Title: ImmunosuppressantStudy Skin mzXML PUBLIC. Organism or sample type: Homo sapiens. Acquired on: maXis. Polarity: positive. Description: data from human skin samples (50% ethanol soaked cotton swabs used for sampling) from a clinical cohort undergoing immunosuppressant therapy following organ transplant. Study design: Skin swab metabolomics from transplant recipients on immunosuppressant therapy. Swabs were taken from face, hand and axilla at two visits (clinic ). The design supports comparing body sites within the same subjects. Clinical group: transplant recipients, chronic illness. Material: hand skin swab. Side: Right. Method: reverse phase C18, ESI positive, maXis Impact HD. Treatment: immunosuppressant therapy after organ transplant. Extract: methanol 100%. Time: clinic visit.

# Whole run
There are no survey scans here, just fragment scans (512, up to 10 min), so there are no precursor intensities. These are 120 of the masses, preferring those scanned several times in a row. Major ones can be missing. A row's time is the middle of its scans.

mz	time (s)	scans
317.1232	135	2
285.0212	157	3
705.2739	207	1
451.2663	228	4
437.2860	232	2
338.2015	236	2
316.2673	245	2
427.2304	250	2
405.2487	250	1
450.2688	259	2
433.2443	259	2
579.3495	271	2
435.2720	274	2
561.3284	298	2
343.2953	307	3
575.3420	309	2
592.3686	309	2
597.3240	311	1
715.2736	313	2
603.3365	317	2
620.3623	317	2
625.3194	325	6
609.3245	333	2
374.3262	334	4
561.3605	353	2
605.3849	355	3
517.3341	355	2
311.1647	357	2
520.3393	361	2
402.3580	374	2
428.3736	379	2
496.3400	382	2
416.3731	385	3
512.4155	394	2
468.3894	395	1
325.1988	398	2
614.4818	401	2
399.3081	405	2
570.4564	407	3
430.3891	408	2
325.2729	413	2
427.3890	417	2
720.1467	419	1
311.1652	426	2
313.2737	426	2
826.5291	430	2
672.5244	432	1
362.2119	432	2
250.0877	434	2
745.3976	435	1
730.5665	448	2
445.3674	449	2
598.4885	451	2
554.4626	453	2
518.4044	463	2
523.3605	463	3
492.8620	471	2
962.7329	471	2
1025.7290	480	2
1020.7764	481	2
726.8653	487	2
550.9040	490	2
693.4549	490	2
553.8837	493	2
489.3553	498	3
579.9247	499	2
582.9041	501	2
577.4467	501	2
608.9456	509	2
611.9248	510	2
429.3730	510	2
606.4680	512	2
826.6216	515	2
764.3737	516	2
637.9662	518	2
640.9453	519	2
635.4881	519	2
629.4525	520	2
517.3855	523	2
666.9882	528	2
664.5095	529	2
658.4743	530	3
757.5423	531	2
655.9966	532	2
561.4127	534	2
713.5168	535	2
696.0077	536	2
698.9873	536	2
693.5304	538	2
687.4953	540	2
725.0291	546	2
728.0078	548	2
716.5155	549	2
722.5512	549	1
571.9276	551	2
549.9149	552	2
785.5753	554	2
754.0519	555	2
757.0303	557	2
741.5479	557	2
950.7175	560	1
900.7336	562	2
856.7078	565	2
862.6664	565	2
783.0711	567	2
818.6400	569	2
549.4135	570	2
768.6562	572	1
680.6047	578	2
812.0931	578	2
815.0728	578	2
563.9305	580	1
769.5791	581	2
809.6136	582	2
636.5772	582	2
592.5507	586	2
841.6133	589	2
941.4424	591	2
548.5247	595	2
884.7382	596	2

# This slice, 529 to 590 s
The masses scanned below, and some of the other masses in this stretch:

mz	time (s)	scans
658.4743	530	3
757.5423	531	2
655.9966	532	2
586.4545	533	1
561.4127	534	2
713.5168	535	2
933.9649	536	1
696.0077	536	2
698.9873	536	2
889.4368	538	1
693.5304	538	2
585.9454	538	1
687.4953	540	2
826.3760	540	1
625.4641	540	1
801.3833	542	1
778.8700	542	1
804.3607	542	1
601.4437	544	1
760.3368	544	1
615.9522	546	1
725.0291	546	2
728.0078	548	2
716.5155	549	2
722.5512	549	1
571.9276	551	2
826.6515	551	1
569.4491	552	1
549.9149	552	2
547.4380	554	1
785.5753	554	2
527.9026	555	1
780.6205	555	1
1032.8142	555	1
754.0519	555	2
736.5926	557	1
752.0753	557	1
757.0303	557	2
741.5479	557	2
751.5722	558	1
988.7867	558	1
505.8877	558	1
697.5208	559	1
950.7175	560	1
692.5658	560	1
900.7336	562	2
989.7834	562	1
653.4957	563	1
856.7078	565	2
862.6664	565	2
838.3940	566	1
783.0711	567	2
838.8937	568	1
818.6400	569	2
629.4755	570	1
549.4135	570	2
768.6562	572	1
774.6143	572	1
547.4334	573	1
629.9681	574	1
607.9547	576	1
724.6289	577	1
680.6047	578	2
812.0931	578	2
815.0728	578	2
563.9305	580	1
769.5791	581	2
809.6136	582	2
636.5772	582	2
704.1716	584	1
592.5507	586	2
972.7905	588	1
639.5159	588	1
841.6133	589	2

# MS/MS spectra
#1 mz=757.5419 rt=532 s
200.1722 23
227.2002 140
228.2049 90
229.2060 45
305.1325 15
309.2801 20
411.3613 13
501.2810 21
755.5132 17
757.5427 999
Ion formula C40H78NaO11+; adduct and structure open. Another ion of the same compound would help confirm this.

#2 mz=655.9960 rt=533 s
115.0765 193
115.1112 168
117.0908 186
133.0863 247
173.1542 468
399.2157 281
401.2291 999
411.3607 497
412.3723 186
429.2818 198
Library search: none. No formula scored well. Small ions: 173.1542 C10H21O2+, 133.0863 C6H13O3+.

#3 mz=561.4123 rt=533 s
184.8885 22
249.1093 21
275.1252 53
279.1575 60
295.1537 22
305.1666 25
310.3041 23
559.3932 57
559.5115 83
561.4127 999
Ion formula probably C32H58NaO6+. Another ion of the same compound would help confirm this.

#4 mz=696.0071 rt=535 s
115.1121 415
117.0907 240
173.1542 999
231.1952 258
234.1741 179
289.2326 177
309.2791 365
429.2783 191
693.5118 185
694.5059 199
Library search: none. No formula scored well. Small ions: 173.1542 C10H21O2+, 115.1121 C7H15O+.

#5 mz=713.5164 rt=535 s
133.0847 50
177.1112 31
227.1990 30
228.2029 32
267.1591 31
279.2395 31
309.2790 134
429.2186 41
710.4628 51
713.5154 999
Ion formula probably C38H74NaO10+. Another ion of the same compound would help confirm this.

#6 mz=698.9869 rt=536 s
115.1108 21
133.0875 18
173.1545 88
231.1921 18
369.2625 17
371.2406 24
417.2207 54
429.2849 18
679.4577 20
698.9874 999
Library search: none. No formula scored well. Small ions: 173.1545 C10H21O2+.

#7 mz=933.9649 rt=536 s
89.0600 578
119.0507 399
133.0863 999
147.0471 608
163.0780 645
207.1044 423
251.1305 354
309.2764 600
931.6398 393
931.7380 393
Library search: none. No formula scored well. Small ions: 133.0863 C6H13O3+, 89.0600 C4H9O2+.

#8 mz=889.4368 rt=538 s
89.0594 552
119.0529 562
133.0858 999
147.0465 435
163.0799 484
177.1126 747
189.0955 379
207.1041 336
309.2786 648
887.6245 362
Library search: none. No formula scored well. Small ions: 89.0594 C4H9O2+.

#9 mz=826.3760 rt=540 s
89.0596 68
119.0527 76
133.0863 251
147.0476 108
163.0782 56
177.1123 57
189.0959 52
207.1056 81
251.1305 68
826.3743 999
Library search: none. No formula scored well. Small ions: 133.0863 C6H13O3+, 89.0596 C4H9O2+.

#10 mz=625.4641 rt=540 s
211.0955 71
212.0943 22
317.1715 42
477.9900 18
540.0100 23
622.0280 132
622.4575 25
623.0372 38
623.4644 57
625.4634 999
Ion formula probably C34H66NaO8+. Another ion of the same compound would help confirm this.

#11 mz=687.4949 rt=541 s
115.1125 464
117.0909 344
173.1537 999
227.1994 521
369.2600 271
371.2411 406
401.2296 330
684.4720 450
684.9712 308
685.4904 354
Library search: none. No formula scored well. Small ions: 115.1125 C7H15O+.

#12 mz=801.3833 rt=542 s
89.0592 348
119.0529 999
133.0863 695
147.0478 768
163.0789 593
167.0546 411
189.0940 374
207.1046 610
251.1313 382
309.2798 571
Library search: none. No formula scored well. Small ions: 133.0863 C6H13O3+, 89.0592 C4H9O2+.

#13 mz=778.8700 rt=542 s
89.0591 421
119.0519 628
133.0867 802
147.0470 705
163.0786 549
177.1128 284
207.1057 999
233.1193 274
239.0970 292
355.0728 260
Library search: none. No formula scored well. Small ions: 133.0867 C6H13O3+, 89.0591 C4H9O2+.

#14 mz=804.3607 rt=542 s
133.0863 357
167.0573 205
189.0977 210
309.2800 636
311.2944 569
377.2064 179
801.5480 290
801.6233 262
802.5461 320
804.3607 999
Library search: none. No formula scored well. Small ions: 133.0863 C6H13O3+.

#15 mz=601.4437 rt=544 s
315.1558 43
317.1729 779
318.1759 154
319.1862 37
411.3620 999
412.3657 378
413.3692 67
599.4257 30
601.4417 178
Ion formula probably C37H61O6+. This scan alone may not settle the call.
Annotated peaks: 601.4417: C37H61O6+ precursor; 411.3620: C29H47O+; 317.1729: C19H25O4+

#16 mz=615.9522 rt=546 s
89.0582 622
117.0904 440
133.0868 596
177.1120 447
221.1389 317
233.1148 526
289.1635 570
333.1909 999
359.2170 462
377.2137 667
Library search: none. No formula scored well. Small ions: 133.0868 C6H13O3+.

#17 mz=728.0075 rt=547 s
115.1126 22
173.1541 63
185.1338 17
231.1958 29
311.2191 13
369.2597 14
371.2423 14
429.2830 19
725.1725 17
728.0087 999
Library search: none. No formula scored well. Small ions: 173.1541 C10H21O2+, 115.1126 C7H15O+.

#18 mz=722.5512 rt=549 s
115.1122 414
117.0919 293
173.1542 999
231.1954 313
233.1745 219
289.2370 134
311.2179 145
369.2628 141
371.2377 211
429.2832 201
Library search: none. Candidate ion formulas, none certain: C37H76N3O10+ 0.17. Small ions: 173.1542 C10H21O2+, 117.0919 C6H13O2+, 115.1122 C7H15O+.

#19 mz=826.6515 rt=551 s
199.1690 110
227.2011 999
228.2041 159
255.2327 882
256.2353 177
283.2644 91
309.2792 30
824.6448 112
Ion formula probably C44H90NO12+. What was isolated is the M+2 isotope of that ion.

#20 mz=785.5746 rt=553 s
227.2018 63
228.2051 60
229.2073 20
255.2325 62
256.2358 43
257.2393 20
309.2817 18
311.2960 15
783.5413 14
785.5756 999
Ion formula C42H82NaO11+; adduct and structure open. Another ion of the same compound would help confirm this.

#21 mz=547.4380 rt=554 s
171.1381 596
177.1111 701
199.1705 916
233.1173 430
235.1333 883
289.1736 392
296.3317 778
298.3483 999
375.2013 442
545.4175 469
Ion formula probably C34H59O5+. This scan alone may not settle the call.

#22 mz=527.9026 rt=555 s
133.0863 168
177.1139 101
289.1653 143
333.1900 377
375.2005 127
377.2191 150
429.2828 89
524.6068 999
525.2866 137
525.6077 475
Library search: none. No formula scored well. Small ions: 133.0863 C6H13O3+.

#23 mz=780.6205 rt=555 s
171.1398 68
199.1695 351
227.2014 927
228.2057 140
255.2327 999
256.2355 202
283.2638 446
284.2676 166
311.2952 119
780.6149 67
C42H86NO11+; most likely C42H82O11 as [M+NH4]+. No structure assigned. Likely class: Glycerolipids. This scan alone may not settle the call.
Ranked candidates for C42H82O11 [M+NH4]+: CCCCCCCCCCCCCC(=O)OCCOCCOCCOCCOCCOCCOCCOCCOC(=O)CCCCCCCCCCC (in silico), p=19%; something else, p=81%
Annotated peaks: 780.6149: C42H86NO11+ precursor; 311.2952: C20H39O2+; 283.2638: C18H35O2+; 255.2327: C16H31O2+; 227.2014: C14H27O2+; 199.1695: C12H23O2+

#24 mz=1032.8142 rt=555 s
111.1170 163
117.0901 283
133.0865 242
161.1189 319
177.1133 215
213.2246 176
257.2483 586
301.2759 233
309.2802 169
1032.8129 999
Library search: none. No formula scored well. Small ions: 133.0865 C6H13O3+, 111.1170 C8H15+.

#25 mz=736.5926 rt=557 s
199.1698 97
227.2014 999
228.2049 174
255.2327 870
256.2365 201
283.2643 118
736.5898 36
C40H82NO10+; most likely C40H78O10 as [M+NH4]+. No structure assigned. Likely class: Glycerolipids. This scan alone may not settle the call.
Ranked candidates for C40H78O10 [M+NH4]+: CCCCCCCCCCCCCC(=O)OCCOCCOCCOCCOCCOCCOCCOC(=O)CCCCCCCCCCC (in silico), p=15%; something else, p=85%
Annotated peaks: 736.5898: C40H82NO10+ precursor; 283.2643: C18H35O2+; 255.2327: C16H31O2+; 227.2014: C14H27O2+; 199.1698: C12H23O2+

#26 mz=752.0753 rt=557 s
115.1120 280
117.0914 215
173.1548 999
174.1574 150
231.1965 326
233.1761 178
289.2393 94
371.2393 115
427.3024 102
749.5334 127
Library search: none. No formula scored well. Small ions: 173.1548 C10H21O2+, 117.0914 C6H13O2+.

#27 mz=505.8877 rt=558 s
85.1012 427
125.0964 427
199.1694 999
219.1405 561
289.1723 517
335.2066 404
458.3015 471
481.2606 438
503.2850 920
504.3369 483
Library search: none. No formula scored well. Small ions: 125.0964 C8H13O+, 85.1012 C6H13+.

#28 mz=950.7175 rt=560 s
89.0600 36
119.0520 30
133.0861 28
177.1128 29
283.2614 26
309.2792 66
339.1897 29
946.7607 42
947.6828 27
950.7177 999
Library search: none. No formula scored well. Small ions: 89.0600 C4H9O2+.

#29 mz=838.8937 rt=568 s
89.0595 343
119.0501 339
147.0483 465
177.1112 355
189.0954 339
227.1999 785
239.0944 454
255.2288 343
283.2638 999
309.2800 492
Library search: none. No formula scored well. Small ions: 89.0595 C4H9O2+.

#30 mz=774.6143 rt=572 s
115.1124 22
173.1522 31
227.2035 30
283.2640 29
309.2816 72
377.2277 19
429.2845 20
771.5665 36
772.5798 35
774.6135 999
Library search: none. No formula scored well. Small ions: 115.1124 C7H15O+.

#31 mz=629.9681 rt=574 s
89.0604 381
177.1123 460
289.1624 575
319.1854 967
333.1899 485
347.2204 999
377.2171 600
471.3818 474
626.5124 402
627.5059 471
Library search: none. No formula scored well. Small ions: 89.0604 C4H9O2+.

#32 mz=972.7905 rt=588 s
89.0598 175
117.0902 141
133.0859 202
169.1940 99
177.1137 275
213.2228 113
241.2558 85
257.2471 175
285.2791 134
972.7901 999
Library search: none. No formula scored well. Small ions: 89.0598 C4H9O2+.

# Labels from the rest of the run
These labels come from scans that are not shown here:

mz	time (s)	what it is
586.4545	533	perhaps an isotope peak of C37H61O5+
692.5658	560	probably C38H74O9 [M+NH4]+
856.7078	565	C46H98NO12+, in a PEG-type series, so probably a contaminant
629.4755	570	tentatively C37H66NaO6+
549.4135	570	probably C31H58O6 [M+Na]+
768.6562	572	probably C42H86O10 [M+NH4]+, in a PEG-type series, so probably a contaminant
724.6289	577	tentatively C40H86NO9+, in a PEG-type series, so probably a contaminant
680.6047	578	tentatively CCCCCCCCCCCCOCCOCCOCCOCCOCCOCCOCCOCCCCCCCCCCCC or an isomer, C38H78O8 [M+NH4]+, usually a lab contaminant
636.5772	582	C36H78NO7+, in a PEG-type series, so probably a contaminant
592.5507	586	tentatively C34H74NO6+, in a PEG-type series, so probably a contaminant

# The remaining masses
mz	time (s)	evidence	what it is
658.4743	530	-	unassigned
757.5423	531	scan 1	probably C40H78NaO11+
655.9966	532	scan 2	unassigned
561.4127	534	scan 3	tentatively C32H58NaO6+
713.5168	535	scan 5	tentatively C38H74NaO10+
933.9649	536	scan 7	unassigned
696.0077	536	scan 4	unassigned
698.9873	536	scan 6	unassigned
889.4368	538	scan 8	unassigned
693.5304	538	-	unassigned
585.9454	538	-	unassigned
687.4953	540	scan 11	unassigned
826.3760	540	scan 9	unassigned
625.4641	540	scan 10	tentatively C34H66NaO8+
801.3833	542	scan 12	unassigned
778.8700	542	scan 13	unassigned
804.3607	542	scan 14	unassigned
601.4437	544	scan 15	tentatively C37H61O6+
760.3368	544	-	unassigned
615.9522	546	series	likely a PEG-type polymer or detergent, one of a series 44.026 Da apart in neutral mass
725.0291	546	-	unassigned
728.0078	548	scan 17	unassigned
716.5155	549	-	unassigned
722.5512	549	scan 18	unassigned
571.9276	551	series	likely a PEG-type polymer or detergent, one of a series 44.026 Da apart in neutral mass
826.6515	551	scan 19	perhaps an isotope peak of C44H90NO12+
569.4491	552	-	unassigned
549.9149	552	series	likely a PEG-type polymer or detergent, one of a series 44.026 Da apart in neutral mass
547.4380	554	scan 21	tentatively C34H59O5+
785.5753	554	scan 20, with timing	probably [M+Na]+ of the molecule that gives 780.6205 (C42H82O11)
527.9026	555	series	likely a PEG-type polymer or detergent, one of a series 44.026 Da apart in neutral mass
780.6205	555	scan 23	probably C42H82O11 [M+NH4]+
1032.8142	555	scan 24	unassigned
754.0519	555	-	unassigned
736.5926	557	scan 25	probably C40H78O10 [M+NH4]+
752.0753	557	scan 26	unassigned
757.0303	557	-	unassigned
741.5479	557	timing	probably [M+Na]+ of the molecule that gives 736.5926 (C40H78O10)
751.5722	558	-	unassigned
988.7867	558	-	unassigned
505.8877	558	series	likely a PEG-type polymer or detergent, one of a series 44.026 Da apart in neutral mass
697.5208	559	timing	probably [M+Na]+ of the molecule that gives 692.5658 (C38H74O9)
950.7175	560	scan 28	unassigned
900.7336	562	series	likely a PEG-type polymer or detergent, one of a series 44.026 Da apart in neutral mass
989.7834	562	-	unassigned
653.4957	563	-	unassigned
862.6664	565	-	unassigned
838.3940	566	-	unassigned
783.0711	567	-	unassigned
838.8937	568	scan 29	unassigned
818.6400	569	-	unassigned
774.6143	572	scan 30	unassigned
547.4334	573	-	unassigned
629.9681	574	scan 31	unassigned
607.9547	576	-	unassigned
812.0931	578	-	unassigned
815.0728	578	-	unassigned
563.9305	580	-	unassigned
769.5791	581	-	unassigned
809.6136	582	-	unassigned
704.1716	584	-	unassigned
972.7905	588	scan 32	unassigned
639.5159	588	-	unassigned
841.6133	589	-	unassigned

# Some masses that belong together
- At 555 s, 2 masses probably come from one molecule, C42H82O11: 780.6205 [M+NH4]+ and 785.5753 [M+Na]+.
- At 557 s, 2 masses probably come from one molecule, C40H78O10: 736.5926 [M+NH4]+ and 741.5479 [M+Na]+.
- At 560 s, 2 masses probably come from one molecule, C38H74O9: 692.5658 [M+NH4]+ and 697.5208 [M+Na]+.